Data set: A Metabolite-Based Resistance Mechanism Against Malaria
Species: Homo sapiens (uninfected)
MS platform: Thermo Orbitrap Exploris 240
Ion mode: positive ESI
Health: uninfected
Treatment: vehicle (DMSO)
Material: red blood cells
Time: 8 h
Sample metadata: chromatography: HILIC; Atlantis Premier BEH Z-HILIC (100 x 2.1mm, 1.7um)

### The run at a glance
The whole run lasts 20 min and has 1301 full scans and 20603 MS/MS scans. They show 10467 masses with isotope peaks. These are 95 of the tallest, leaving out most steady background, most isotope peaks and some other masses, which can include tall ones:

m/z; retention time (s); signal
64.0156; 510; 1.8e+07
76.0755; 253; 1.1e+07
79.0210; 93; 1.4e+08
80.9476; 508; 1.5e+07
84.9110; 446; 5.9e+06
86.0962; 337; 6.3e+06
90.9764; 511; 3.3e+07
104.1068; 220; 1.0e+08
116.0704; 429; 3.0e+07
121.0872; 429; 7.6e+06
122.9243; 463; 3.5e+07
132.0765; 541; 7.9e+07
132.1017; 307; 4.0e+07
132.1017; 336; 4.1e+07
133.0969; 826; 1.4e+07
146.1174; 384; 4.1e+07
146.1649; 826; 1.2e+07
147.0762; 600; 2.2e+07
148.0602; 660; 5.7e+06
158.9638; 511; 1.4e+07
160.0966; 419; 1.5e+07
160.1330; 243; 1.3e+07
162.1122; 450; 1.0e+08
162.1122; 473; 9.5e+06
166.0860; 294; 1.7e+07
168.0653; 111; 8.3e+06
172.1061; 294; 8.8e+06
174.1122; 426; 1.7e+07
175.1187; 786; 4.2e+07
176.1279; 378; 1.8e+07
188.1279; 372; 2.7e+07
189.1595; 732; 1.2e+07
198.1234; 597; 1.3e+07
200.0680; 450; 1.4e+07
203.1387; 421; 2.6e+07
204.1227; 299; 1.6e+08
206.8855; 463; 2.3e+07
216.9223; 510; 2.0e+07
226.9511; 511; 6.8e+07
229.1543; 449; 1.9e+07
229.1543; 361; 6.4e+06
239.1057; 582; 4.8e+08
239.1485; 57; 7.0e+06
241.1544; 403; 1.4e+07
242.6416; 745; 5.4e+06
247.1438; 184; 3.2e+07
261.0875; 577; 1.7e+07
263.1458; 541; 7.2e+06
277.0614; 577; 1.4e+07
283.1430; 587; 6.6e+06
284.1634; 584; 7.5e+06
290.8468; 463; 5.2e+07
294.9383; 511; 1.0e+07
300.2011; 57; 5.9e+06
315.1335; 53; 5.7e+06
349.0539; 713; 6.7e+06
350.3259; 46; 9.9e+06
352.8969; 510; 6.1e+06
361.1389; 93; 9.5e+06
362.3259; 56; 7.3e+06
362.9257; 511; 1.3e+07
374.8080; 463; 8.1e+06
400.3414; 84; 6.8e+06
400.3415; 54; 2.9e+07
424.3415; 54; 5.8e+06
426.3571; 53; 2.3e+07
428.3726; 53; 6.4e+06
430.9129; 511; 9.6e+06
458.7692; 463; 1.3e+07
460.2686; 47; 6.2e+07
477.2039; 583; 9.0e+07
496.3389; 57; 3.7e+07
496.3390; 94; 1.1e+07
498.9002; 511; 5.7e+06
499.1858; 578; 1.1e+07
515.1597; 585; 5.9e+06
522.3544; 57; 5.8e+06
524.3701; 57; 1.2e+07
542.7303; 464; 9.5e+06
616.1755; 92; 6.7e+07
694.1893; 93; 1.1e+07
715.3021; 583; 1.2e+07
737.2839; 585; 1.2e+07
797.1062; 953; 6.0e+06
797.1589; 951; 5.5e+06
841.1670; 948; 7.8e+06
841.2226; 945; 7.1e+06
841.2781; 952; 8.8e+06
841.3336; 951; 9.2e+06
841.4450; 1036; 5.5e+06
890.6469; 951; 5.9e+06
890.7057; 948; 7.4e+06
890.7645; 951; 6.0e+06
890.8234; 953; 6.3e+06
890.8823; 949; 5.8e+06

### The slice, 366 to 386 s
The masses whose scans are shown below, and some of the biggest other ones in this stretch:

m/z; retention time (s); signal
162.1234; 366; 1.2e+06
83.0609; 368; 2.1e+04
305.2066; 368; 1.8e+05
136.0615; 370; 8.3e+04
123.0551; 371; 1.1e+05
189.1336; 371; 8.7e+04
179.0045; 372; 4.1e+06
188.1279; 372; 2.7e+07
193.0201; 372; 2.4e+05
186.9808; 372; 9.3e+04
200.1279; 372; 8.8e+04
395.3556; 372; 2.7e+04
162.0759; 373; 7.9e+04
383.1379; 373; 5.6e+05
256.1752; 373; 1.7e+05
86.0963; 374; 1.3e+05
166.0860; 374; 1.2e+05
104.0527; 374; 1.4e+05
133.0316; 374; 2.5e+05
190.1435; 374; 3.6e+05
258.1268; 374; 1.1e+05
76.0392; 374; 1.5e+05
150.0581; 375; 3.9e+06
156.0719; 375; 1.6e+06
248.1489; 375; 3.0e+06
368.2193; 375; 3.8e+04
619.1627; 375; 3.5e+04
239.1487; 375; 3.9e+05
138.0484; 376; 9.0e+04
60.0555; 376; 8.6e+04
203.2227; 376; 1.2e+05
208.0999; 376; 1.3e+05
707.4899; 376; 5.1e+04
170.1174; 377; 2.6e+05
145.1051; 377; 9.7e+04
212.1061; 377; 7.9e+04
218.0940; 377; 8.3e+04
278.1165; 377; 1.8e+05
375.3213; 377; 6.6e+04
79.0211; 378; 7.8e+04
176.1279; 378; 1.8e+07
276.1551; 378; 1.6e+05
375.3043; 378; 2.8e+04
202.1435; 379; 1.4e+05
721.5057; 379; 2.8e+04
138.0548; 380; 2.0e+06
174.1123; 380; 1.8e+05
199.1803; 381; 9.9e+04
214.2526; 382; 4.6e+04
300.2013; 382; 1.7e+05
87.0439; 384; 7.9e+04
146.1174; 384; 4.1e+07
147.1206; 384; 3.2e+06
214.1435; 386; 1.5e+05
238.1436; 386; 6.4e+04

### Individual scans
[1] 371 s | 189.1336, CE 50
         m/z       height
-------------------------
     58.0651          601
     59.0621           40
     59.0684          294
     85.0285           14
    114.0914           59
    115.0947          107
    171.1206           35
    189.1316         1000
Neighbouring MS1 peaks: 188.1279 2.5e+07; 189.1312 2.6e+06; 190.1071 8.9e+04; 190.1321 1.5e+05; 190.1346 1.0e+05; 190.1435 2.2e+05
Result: Fragments with one fitting formula: 114.0914 C6H12NO+, 58.0651 C3H8N+. Formula: undetermined. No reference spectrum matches.

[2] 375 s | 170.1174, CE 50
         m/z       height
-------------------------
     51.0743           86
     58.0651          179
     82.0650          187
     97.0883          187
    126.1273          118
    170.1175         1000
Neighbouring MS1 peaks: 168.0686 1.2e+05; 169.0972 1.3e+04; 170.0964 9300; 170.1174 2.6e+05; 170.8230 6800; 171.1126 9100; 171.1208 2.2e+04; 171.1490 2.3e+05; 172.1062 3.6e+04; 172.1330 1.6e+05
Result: Ion C9H16NO2+, likely [M+H]+ of C9H15NO2; structure open.
Peak formulas, by exact mass: 170.1175 C9H16NO2+ precursor; 126.1273 C8H16N+ (loss of CO2); 82.0650 C5H8N+ (loss of C4H8O2); 58.0651 C3H8N+

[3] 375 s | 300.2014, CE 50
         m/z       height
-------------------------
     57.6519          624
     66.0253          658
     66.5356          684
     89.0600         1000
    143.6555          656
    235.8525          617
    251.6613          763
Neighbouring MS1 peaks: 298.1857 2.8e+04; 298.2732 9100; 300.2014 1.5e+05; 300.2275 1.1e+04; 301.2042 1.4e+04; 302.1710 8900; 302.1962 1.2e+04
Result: Tentative composition C12H30NO7+. This scan alone may not settle the call. Much of the strong signal is not assigned to this ion.

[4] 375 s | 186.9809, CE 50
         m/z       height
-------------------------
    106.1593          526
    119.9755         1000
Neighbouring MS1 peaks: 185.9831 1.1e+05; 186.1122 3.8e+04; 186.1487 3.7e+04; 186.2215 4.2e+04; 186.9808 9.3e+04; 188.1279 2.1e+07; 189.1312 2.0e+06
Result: Reads as inorganic or metal-containing ion. This scan alone may not settle the call.

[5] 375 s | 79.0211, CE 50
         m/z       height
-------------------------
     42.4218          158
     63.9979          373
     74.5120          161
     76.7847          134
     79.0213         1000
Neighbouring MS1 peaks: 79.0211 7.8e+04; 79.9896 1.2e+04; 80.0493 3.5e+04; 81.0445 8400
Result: Composition C2H7OS+; not identified further. This scan alone may not settle the call.

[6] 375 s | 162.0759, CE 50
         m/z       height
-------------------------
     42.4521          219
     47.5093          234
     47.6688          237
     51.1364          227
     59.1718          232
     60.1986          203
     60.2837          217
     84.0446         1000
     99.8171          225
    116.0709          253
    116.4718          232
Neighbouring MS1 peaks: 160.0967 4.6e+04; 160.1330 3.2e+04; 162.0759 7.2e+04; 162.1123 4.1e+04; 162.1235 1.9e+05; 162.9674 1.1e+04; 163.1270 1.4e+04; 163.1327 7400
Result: Composition C6H12NO4+; not identified further. This scan alone may not settle the call. Much of the strong signal is not assigned to this ion. The spectrum may be mixed.

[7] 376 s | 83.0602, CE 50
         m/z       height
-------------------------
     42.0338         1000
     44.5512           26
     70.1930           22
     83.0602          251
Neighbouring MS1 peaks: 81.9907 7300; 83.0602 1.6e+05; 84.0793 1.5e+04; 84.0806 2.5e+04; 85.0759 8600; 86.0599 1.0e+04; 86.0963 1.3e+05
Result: Composition C4H7N2+; not identified further. This scan alone may not settle the call.
Peak formulas, by exact mass: 83.0602 C4H7N2+ precursor; 42.0338 C2H4N+ (loss of C2H3N)

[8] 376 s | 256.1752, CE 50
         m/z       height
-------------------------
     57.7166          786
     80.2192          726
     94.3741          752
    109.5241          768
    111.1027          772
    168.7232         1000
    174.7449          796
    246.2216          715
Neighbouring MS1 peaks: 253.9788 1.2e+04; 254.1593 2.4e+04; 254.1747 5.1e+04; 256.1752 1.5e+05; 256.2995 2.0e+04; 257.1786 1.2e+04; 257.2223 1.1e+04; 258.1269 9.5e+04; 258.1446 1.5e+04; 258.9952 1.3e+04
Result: Composition C10H26NO6+; not identified further. Another ion of the same compound would help confirm this. Much of the strong signal is not assigned to this ion.

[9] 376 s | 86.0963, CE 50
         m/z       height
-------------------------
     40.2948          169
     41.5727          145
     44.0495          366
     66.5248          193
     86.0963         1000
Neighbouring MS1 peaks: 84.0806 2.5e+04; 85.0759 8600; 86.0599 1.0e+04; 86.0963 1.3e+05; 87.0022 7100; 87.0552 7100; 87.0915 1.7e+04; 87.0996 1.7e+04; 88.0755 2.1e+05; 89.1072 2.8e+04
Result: Composition C5H12N+; not identified further. This scan alone may not settle the call.

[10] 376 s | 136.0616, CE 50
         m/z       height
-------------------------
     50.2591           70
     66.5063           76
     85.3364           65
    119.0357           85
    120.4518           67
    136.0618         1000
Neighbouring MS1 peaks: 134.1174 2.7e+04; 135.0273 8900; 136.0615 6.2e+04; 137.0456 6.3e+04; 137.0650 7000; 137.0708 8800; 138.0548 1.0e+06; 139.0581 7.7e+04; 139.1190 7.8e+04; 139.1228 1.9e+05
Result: Composition C5H6N5+; not identified further. This scan alone may not settle the call.

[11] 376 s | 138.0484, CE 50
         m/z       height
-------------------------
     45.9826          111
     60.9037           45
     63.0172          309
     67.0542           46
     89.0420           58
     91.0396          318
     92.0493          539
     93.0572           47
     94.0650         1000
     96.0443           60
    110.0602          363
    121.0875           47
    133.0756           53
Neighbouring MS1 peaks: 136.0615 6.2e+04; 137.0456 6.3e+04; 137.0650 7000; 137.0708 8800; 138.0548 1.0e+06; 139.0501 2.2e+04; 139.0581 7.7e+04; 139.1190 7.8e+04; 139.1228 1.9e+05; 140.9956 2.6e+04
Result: Losses from the precursor: C2H5NO2 to 63.0172. Formula: undetermined. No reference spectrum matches. The spectrum may be mixed.

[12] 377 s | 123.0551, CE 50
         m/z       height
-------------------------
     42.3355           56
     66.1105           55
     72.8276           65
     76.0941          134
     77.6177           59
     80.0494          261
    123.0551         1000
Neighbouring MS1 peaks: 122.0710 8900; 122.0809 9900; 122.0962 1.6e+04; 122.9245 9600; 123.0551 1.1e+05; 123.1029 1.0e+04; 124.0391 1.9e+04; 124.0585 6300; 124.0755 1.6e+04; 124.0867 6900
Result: Composition C6H7N2O+; not identified further. This scan alone may not settle the call.

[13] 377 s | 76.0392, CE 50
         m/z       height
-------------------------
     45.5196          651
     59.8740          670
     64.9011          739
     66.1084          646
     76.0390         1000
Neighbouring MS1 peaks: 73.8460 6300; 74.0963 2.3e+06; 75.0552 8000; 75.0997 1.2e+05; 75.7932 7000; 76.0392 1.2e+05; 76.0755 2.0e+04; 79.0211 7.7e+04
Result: Tentative composition C2H6NO2+. This scan alone may not settle the call. Much of the strong signal is not assigned to this ion.

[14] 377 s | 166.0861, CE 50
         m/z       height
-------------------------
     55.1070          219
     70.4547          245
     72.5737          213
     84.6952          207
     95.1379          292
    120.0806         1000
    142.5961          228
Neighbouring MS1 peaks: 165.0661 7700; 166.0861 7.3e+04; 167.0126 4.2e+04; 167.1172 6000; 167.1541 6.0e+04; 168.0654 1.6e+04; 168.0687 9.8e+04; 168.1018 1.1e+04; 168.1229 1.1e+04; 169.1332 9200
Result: Composition C9H12NO2+; not identified further. This scan alone may not settle the call. Much of the strong signal is not assigned to this ion.

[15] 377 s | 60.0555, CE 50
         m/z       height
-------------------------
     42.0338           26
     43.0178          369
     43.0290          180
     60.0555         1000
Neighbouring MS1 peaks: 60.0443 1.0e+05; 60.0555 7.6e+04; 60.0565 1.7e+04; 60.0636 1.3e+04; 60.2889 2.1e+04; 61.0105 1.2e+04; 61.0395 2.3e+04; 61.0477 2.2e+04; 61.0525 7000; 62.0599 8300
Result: Composition CH6N3+; not identified further. The spectrum may be mixed.

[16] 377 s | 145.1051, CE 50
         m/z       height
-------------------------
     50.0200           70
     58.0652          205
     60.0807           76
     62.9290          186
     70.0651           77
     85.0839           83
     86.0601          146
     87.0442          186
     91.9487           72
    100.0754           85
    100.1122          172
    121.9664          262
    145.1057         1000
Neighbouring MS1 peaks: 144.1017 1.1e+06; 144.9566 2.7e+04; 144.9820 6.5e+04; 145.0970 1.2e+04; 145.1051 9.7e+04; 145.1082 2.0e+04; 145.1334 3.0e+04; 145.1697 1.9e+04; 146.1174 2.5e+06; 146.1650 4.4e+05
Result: Tentative composition C7H14NO2+. The selected precursor is its M+1 isotope peak. The spectrum may be mixed.

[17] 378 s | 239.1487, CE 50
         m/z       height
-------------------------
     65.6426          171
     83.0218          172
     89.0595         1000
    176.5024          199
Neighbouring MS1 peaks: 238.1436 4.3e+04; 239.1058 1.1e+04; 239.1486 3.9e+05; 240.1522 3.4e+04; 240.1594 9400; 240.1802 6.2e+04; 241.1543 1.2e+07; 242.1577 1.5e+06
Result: Likely pentaethylene glycol, OCCOCCOCCOCCOCCO (C10H22O6, [M+H]+). This scan alone may not settle the call.
Peak formulas, by exact mass: 89.0595 C4H9O2+ (*CCOCCO)
Ranked candidates for C10H22O6 [M+H]+: pentaethylene glycol, OCCOCCOCCOCCOCCO (0.74); not listed (0.26)

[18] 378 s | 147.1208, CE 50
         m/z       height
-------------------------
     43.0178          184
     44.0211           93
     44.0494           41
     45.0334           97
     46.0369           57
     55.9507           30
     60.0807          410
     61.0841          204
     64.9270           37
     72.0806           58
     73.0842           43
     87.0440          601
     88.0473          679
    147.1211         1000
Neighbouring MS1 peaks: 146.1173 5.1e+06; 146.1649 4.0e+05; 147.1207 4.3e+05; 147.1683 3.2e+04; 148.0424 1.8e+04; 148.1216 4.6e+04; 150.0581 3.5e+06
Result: Composition C7H16NO2+; not identified further. The selected precursor is its M+1 isotope peak.

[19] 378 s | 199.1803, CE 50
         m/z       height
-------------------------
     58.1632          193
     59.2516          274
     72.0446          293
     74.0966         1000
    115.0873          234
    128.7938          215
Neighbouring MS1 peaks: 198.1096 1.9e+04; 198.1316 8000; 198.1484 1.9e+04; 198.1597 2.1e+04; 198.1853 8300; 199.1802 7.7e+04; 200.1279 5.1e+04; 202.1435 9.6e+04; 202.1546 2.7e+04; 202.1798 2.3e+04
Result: Ion C11H23N2O+, likely [M+H]+ of C11H22N2O; structure open.
Peak formulas, by exact mass: 115.0873 C5H11N2O+ (loss of C6H12); 74.0966 C4H12N+; 72.0446 C3H6NO+
Ranked candidates for C11H22N2O [M+H]+: 3-cyclohexyl-1,1-diethylurea, CCN(CC)C(=O)NC1CCCCC1 (0.15); Cycluron, CN(C)C(=O)NC1CCCCCCC1 (0.05); not listed (0.80)

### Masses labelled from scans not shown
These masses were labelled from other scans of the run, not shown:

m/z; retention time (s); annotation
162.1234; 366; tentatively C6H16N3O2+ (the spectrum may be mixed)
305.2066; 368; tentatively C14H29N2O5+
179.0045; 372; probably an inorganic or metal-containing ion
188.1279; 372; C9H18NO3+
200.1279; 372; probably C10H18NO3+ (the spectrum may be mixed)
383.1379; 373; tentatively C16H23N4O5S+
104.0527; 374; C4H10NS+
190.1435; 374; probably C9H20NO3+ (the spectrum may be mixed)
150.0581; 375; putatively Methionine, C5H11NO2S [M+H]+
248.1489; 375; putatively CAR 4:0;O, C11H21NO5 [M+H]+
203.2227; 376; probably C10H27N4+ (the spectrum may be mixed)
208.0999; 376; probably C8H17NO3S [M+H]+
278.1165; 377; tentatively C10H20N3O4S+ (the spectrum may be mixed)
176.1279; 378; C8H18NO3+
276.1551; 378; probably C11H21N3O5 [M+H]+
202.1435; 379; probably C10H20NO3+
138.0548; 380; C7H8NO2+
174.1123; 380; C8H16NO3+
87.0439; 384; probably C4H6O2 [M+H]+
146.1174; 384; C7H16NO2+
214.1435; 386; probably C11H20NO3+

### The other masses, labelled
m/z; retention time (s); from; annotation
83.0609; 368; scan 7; probably C4H7N2+
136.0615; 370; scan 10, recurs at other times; probably C5H6N5+ (perhaps background, or a peak's tail)
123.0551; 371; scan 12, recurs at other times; probably C6H7N2O+ (perhaps background, or a peak's tail)
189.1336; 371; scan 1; unlabelled
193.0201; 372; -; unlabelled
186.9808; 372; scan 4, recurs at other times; probably an inorganic or metal-containing ion (perhaps background, or a peak's tail)
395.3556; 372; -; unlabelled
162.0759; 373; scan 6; probably C6H12NO4+ (the spectrum may be mixed)
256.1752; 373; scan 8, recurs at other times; probably C10H26NO6+ (the spectrum may be mixed) (perhaps background, or a peak's tail)
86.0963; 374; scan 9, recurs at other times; probably C5H12N+ (perhaps background, or a peak's tail)
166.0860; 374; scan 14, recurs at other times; probably C9H12NO2+ (the spectrum may be mixed) (perhaps background, or a peak's tail)
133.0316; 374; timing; probably [M+H-NH3]+ of the molecule that gives 150.0581 (putatively Methionine)
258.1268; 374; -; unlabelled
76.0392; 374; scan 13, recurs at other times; tentatively C2H6NO2+ (the spectrum may be mixed) (perhaps background, or a peak's tail)
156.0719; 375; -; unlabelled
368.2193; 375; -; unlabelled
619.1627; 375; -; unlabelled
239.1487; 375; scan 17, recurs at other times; likely pentaethylene glycol, C10H22O6 [M+H]+, usually a lab contaminant (perhaps background, or a peak's tail)
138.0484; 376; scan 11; unlabelled
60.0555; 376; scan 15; probably CH6N3+ (the spectrum may be mixed)
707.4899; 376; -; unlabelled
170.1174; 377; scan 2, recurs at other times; probably C9H15NO2 [M+H]+ (perhaps background, or a peak's tail)
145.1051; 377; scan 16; perhaps an isotope peak of C7H14NO2+
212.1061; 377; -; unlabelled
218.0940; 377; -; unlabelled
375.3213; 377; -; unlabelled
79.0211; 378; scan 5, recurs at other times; probably C2H7OS+ (perhaps background, or a peak's tail)
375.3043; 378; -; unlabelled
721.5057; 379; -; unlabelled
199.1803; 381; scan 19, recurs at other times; probably C11H22N2O [M+H]+ (perhaps background, or a peak's tail)
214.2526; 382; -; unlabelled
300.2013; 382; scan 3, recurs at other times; tentatively C12H30NO7+ (the spectrum may be mixed) (perhaps background, or a peak's tail)
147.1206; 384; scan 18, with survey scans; probably an isotope peak of 146.1174
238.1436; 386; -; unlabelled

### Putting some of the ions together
- At 375 s, 2 masses probably come from one molecule, putatively Methionine (C5H11NO2S): 150.0581 [M+H]+ and 133.0316 [M+H-NH3]+.